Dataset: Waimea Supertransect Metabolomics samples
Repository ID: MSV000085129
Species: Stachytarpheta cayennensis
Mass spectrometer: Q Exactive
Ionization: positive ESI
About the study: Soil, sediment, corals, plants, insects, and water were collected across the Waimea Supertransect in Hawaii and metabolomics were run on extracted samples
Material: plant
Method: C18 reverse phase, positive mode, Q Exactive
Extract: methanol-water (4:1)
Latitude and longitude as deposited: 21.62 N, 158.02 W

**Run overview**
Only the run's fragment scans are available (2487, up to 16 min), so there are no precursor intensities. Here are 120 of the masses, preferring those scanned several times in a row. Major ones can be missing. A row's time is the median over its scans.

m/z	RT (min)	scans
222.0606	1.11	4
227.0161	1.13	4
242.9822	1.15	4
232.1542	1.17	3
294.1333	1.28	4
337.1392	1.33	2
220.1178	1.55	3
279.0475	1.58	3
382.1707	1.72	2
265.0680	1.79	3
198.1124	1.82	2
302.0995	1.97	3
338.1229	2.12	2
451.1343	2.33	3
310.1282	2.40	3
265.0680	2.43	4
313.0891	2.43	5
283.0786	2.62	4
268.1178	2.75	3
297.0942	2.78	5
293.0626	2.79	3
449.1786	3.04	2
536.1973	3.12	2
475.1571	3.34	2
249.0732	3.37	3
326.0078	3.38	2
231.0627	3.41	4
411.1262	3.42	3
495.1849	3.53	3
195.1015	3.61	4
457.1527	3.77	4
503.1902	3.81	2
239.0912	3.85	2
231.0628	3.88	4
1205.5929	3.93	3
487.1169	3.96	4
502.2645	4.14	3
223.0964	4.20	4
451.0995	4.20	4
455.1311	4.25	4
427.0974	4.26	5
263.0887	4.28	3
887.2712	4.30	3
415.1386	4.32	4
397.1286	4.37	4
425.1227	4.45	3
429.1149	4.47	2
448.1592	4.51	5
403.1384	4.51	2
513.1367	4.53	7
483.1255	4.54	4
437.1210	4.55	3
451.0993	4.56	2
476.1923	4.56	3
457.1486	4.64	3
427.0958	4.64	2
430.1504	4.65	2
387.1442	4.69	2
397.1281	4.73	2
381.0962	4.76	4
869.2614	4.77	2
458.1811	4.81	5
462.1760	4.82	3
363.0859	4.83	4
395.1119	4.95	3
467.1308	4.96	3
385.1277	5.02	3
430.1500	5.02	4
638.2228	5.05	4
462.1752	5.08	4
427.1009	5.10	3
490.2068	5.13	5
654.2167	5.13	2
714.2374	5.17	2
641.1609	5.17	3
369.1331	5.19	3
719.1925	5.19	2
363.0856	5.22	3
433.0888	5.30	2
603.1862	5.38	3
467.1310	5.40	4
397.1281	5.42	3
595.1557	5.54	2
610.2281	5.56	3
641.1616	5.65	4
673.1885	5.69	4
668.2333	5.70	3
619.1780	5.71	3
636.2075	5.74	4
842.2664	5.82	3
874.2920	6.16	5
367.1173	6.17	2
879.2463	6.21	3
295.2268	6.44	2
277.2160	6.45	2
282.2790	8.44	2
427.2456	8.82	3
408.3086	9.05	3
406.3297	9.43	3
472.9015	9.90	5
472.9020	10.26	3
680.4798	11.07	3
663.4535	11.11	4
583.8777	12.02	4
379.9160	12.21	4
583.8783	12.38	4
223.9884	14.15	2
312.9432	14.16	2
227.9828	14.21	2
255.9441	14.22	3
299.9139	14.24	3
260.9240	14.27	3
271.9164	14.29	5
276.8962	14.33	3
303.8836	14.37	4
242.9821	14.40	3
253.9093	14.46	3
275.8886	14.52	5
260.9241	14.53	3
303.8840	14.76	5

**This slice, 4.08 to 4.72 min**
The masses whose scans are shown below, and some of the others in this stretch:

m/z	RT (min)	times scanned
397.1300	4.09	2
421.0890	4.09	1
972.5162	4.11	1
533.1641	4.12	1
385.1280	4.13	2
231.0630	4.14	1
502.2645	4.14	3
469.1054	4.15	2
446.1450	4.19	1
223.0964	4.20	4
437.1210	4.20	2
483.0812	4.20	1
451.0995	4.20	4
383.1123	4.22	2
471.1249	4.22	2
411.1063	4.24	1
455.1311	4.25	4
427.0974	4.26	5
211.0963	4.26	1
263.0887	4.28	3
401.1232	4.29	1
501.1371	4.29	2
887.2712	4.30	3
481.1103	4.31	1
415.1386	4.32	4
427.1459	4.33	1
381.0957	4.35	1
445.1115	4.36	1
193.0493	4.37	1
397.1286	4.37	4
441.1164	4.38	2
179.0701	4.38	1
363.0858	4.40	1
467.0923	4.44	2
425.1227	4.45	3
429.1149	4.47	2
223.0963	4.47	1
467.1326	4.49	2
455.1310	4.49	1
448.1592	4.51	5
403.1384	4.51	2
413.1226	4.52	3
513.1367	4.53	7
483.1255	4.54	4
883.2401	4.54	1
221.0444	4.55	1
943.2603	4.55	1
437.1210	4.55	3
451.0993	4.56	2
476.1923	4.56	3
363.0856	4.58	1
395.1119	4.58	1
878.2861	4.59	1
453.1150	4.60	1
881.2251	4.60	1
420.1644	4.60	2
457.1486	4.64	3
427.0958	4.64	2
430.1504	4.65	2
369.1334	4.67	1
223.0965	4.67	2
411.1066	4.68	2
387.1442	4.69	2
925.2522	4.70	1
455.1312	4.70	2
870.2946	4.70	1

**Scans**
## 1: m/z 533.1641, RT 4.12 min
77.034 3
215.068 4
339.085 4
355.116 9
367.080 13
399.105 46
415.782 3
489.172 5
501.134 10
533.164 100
Tentative composition C24H30NaO12+. Confidence 0.79.
Assigned peaks: 533.164: C24H30NaO12+ precursor | 399.105: C19H20NaO8+ | 367.080: C18H16NaO7+ | 355.116: C18H20NaO6+ | 339.085: C17H16NaO6+ | 215.068: C11H12NaO3+

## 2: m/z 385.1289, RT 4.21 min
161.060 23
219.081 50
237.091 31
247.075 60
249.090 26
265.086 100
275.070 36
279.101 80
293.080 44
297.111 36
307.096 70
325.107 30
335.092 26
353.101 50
The ion is C21H21O7+.

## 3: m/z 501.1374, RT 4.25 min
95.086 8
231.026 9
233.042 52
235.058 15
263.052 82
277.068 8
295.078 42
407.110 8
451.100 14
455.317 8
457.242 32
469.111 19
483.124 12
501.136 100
Likely formula C23H26O11 ([M+Na]+, ion C23H26NaO11+). Confidence 0.83.
Assigned peaks: 501.136: C23H26NaO11+ precursor | 469.111: C22H22NaO10+ (loss of CH4O) | 407.110: C21H20NaO7+ (loss of C2H6O4) | 277.068: C12H14NaO6+ | 263.052: C11H12NaO6+ | 235.058: C10H12NaO5+ | 233.042: C10H10NaO5+ | 231.026: C10H8NaO5+ | 95.086: C7H11+

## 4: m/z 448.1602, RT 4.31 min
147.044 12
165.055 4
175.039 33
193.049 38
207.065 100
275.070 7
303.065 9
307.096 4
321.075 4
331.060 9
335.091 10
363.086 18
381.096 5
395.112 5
Likely formula C22H22O9 ([M+NH4]+, ion C22H26NO9+). Confidence 0.70.
Possible structures for C22H22O9 [M+NH4]+ (probability): 0.21 COc1cc(C=CC(=O)Oc2c(OC)cc(C=CC(=O)O)cc2OC)cc(OC)c1O | 0.79 other
Assigned peaks: 363.086: C21H15O6+ | 331.060: C20H11O5+ | 207.065: C11H11O4+ | 193.049: C10H9O4+ | 175.039: C10H7O3+ | 147.044: C9H7O2+

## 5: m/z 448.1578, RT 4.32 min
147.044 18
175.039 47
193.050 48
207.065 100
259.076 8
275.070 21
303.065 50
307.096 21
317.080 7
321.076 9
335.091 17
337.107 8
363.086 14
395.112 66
Reads as metal adduct ion. Confidence 0.66.

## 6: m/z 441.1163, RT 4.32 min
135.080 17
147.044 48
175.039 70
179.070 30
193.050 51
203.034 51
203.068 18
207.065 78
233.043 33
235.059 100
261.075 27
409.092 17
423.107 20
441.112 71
Losses from the precursor: H2O to 423.107, CH4O to 409.092. Small ions: 135.080 C9H11O+. Ranked ion formulas (unconfirmed): C17H22N4O8P+ 0.22. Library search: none.

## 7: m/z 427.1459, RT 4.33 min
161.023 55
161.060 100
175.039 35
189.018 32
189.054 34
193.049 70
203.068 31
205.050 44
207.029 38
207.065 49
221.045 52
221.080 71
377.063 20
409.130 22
Probably not a sample metabolite as such: calcium adduct ion, CaC15H31O11+. Confidence 0.65.

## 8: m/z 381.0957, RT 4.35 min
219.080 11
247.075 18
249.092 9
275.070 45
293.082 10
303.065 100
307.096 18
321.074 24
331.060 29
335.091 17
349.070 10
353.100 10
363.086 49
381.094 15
Tentative composition C21H17O7+.

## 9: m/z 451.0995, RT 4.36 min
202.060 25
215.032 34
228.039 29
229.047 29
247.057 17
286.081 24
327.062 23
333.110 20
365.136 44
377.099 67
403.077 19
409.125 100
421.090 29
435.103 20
The ion is C22H20NaO9+. This ion alone may not settle the call. Confidence 0.95.
Assigned peaks: 421.090: C21H18NaO8+ (loss of CH2O) | 377.099: C20H18NaO6+ (loss of C2H2O3) | 333.110: C19H18NaO4+ | 247.057: C11H12NaO5+ | 229.047: C11H10NaO4+ | 228.039: C11H9NaO4+• | 215.032: C10H8NaO4+ | 202.060: C10H11NaO3+•

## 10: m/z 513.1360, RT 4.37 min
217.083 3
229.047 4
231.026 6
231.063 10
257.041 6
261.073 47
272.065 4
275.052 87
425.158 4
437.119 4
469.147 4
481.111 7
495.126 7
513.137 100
Likely formula C24H26O11 ([M+Na]+, ion C24H26NaO11+).

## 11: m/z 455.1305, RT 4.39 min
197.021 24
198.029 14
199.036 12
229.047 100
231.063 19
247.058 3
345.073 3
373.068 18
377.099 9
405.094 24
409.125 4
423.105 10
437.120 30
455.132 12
Tentative composition C22H24NaO9+. Confidence 0.66.
Assigned peaks: 455.132: C22H24NaO9+ precursor | 231.063: C11H12NaO4+ | 229.047: C11H10NaO4+ | 199.036: C10H8NaO3+ | 198.029: C10H7NaO3+• | 197.021: C10H6NaO3+

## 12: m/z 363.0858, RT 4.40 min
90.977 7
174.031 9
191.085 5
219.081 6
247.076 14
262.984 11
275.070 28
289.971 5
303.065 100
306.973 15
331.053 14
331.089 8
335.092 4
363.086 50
Tentative composition C21H15O6+. May be an in-source fragment.

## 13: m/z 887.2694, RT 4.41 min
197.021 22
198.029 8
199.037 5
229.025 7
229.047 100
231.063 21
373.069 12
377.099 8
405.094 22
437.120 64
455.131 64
Tentative composition C44H48NaO18+. Confidence 0.70.
Assigned peaks: 455.131: C22H24NaO9+ | 437.120: C22H22NaO8+ | 405.094: C21H18NaO7+ | 373.069: C20H14NaO6+ | 231.063: C11H12NaO4+ | 229.047: C11H10NaO4+ | 199.037: C10H8NaO3+ | 197.021: C10H6NaO3+

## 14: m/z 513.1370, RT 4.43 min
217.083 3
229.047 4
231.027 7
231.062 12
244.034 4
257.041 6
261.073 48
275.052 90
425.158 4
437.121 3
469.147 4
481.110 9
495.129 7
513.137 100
Likely formula C24H26O11 ([M+Na]+, ion C24H26NaO11+).

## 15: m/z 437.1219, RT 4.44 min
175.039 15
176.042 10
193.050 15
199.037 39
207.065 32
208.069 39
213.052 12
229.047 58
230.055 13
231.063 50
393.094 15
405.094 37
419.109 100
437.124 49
Likely formula C22H22O8 ([M+Na]+, ion C22H22NaO8+). Confidence 0.77.
Assigned peaks: 437.124: C22H22NaO8+ precursor | 393.094: C20H18NaO7+ (loss of C2H4O) | 231.063: C11H12NaO4+ | 230.055: C11H11NaO4+• | 229.047: C11H10NaO4+ | 213.052: C11H10NaO3+ | 207.065: C11H11O4+ | 199.037: C10H8NaO3+ | 193.050: C10H9O4+ | 175.039: C10H7O3+

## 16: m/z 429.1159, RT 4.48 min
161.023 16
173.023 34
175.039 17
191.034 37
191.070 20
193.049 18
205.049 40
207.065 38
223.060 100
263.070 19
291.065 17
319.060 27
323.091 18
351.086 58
Reads as metal adduct ion. Confidence 0.65.

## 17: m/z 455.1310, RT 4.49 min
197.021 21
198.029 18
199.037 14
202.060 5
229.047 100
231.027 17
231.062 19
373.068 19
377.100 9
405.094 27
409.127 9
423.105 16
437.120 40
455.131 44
Tentative composition C22H24NaO9+. Confidence 0.66.
Assigned peaks: 455.131: C22H24NaO9+ precursor | 437.120: C22H22NaO8+ (loss of H2O) | 423.105: C21H20NaO8+ (loss of CH4O) | 409.127: C21H22NaO7+ (loss of CH2O2) | 377.100: C20H18NaO6+ (loss of C2H6O3) | 231.027: C10H8NaO5+ | 229.047: C11H10NaO4+ | 199.037: C10H8NaO3+ | 198.029: C10H7NaO3+• | 197.021: C10H6NaO3+

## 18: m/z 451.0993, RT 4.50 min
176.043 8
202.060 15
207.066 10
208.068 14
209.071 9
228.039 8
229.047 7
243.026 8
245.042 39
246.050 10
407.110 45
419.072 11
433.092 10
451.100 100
Tentative composition C22H20NaO9+. This ion alone may not settle the call.

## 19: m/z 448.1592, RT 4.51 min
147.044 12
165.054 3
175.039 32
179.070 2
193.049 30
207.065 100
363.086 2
Likely formula C22H22O9 ([M+NH4]+, ion C22H26NO9+). Confidence 0.73.
Possible structures for C22H22O9 [M+NH4]+ (probability): 0.21 COc1cc(C=CC(=O)Oc2c(OC)cc(C=CC(=O)O)cc2OC)cc(OC)c1O | 0.79 other
Assigned peaks: 207.065: C11H11O4+ | 193.049: C10H9O4+ | 175.039: C10H7O3+ | 147.044: C9H7O2+

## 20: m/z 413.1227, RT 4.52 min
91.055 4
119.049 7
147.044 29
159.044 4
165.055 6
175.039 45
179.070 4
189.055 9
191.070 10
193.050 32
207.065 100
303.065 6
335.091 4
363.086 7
Tentative composition C22H21O8+. Confidence 0.59.
Assigned peaks: 207.065: C11H11O4+ | 193.050: C10H9O4+ | 191.070: C11H11O3+ | 189.055: C11H9O3+ | 179.070: C10H11O3+ | 175.039: C10H7O3+ | 165.055: C9H9O3+ | 159.044: C10H7O2+ | 147.044: C9H7O2+ | 119.049: C8H7O+ | 91.055: C7H7+

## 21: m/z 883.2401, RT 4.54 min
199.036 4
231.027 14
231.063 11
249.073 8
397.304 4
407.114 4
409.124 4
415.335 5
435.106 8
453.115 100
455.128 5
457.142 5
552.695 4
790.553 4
This mass peaks at the same time as that of scan 4, and the two masses fit one molecule, C22H22O9, as [M+NH4]+ there and [2M+Na]+ here. The ion is then C44H44NaO18+.

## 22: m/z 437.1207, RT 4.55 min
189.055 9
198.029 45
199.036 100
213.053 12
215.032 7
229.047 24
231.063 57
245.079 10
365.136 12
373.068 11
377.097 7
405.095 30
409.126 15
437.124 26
Likely formula C22H22O8 ([M+Na]+, ion C22H22NaO8+). Confidence 0.87.
Assigned peaks: 437.124: C22H22NaO8+ precursor | 409.126: C21H22NaO7+ (loss of CO) | 405.095: C21H18NaO7+ (loss of CH4O) | 365.136: C20H22NaO5+ (loss of C2O3) | 245.079: C12H14NaO4+ | 231.063: C11H12NaO4+ | 229.047: C11H10NaO4+ | 215.032: C10H8NaO4+ | 213.053: C11H10NaO3+ | 199.036: C10H8NaO3+ | 198.029: C10H7NaO3+• | 189.055: C11H9O3+

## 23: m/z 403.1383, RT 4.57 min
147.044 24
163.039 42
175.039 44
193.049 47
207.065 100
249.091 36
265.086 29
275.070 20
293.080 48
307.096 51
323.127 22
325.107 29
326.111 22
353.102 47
Likely formula C21H22O8 ([M+H]+, ion C21H23O8+). Confidence 0.86.
Assigned peaks: 353.102: C20H17O6+ | 325.107: C19H17O5+ (loss of C2H6O3) | 265.086: C17H13O3+ | 249.091: C17H13O2+ | 207.065: C11H11O4+ | 193.049: C10H9O4+ | 175.039: C10H7O3+ | 163.039: C9H7O3+ | 147.044: C9H7O2+

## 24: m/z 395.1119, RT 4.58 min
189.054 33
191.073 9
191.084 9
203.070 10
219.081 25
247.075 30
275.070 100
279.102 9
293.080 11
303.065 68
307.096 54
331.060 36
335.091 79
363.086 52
The ion is C22H19O7+.

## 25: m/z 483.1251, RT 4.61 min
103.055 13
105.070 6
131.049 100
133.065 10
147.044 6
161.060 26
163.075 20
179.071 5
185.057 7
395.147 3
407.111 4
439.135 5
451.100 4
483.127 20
Small ions: 133.065 C9H9O+, 131.049 C9H7O+, 105.070 C8H9+, 103.055 C8H7+. No confident formula. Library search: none.

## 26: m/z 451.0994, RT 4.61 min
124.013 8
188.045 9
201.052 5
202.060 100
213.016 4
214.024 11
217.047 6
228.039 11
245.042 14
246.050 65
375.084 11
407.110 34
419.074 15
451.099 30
Likely formula C22H20O9 ([M+Na]+, ion C22H20NaO9+). Confidence 0.73.
Assigned peaks: 451.099: C22H20NaO9+ precursor | 419.074: C21H16NaO8+ (loss of CH4O) | 407.110: C21H20NaO7+ (loss of CO2) | 375.084: C20H16NaO6+ (loss of C2H4O3) | 246.050: C11H11NaO5+• | 245.042: C11H10NaO5+ | 228.039: C11H9NaO4+• | 217.047: C10H10NaO4+ | 214.024: C10H7NaO4+• | 213.016: C10H6NaO4+ | 202.060: C10H11NaO3+•

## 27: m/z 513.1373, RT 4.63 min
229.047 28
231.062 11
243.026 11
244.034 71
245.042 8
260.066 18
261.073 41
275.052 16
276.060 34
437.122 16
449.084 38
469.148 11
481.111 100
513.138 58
Likely formula C24H26O11 ([M+Na]+, ion C24H26NaO11+). Confidence 0.88.
Assigned peaks: 513.138: C24H26NaO11+ precursor | 481.111: C23H22NaO10+ (loss of CH4O) | 469.148: C23H26NaO9+ (loss of CO2) | 437.122: C22H22NaO8+ (loss of C2H4O3) | 276.060: C12H13NaO6+• | 261.073: C12H14NaO5+ | 260.066: C12H13NaO5+• | 245.042: C11H10NaO5+ | 244.034: C11H9NaO5+• | 243.026: C11H8NaO5+ | 231.062: C11H12NaO4+ | 229.047: C11H10NaO4+

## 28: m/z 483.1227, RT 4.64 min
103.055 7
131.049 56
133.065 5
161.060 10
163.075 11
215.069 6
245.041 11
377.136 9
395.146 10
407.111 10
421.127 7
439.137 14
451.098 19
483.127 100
Losses from the precursor: CH4O to 451.098. Ranked ion formulas (unconfirmed): C19H28N2NaO7S2+ 0.25. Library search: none.

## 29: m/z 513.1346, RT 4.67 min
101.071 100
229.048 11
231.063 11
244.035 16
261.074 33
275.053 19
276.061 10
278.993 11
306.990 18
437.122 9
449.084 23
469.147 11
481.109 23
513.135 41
Tentative composition C24H26NaO11+.

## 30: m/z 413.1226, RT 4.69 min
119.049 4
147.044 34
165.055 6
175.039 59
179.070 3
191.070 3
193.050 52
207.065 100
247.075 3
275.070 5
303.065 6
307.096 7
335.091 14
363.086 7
Tentative composition C22H21O8+. Confidence 0.59.
Assigned peaks: 303.065: C19H11O4+ | 275.070: C18H11O3+ | 207.065: C11H11O4+ | 193.050: C10H9O4+ | 175.039: C10H7O3+ | 165.055: C9H9O3+ | 147.044: C9H7O2+ | 119.049: C8H7O+

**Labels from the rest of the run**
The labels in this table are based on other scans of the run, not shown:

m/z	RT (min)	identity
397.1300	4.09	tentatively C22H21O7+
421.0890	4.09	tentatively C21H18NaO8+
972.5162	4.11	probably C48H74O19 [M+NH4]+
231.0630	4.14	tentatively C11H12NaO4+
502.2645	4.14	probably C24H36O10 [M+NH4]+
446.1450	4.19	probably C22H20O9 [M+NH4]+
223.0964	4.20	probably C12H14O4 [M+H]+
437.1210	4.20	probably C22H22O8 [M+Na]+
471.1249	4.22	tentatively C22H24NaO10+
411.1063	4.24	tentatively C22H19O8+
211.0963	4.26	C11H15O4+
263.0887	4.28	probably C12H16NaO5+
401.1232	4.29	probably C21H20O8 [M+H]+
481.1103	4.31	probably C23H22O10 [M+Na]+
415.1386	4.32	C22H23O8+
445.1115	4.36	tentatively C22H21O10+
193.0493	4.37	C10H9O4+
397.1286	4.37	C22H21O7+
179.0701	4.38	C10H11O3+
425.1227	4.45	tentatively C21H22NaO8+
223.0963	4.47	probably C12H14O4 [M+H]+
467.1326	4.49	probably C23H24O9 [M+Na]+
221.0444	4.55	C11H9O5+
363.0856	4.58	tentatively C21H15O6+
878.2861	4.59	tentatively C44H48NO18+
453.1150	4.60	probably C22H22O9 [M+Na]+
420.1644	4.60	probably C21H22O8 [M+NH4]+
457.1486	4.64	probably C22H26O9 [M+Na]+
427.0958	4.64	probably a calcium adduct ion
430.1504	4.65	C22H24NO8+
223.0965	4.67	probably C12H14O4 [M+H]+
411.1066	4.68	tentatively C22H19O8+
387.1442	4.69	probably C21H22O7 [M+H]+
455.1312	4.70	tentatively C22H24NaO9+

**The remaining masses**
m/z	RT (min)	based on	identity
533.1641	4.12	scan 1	tentatively C24H30NaO12+
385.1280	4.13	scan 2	probably C21H21O7+
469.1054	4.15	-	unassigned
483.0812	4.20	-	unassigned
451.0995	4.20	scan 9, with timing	probably [M+Na]+ of the molecule that gives 446.1450 (C22H20O9)
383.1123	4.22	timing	probably [M+H-H2O]+ of the molecule that gives 401.1232 (C21H20O8)
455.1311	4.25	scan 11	tentatively C22H24NaO9+
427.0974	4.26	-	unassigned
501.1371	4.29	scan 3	probably C23H26O11 [M+Na]+
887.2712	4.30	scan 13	tentatively C44H48NaO18+
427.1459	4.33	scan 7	probably a calcium adduct ion
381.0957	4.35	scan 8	tentatively C21H17O7+
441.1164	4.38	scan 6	unassigned
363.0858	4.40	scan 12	tentatively C21H15O6+
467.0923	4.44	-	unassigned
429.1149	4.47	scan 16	probably a metal adduct ion
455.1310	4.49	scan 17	tentatively C22H24NaO9+
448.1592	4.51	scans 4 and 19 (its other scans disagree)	probably C22H22O9 [M+NH4]+
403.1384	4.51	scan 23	probably C21H22O8 [M+H]+
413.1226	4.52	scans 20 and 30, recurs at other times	tentatively C22H21O8+ (perhaps background, or a peak's tail)
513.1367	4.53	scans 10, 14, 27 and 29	probably C24H26O11 [M+Na]+
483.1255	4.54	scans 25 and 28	unassigned
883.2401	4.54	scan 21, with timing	probably [2M+Na]+ of the molecule that gives 448.1592 (C22H22O9)
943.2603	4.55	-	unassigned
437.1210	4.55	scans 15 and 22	probably C22H22O8 [M+Na]+
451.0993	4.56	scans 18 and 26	probably C22H20O9 [M+Na]+
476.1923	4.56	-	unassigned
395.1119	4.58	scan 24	probably C22H19O7+
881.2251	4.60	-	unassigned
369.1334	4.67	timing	probably [M+H-H2O]+ of the molecule that gives 387.1442 (C21H22O7)
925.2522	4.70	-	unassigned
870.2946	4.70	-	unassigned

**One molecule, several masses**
- At 4.19 min, 2 masses probably come from one molecule, C22H20O9: 446.1450 [M+NH4]+ and 451.0995 [M+Na]+.
- At 4.29 min, 2 masses probably come from one molecule, C21H20O8: 401.1232 [M+H]+ and 383.1123 [M+H-H2O]+.
- At 4.51 min, 2 masses probably come from one molecule, C22H22O9: 448.1592 [M+NH4]+ and 883.2401 [2M+Na]+.
- At 4.69 min, 2 masses probably come from one molecule, C21H22O7: 387.1442 [M+H]+ and 369.1334 [M+H-H2O]+.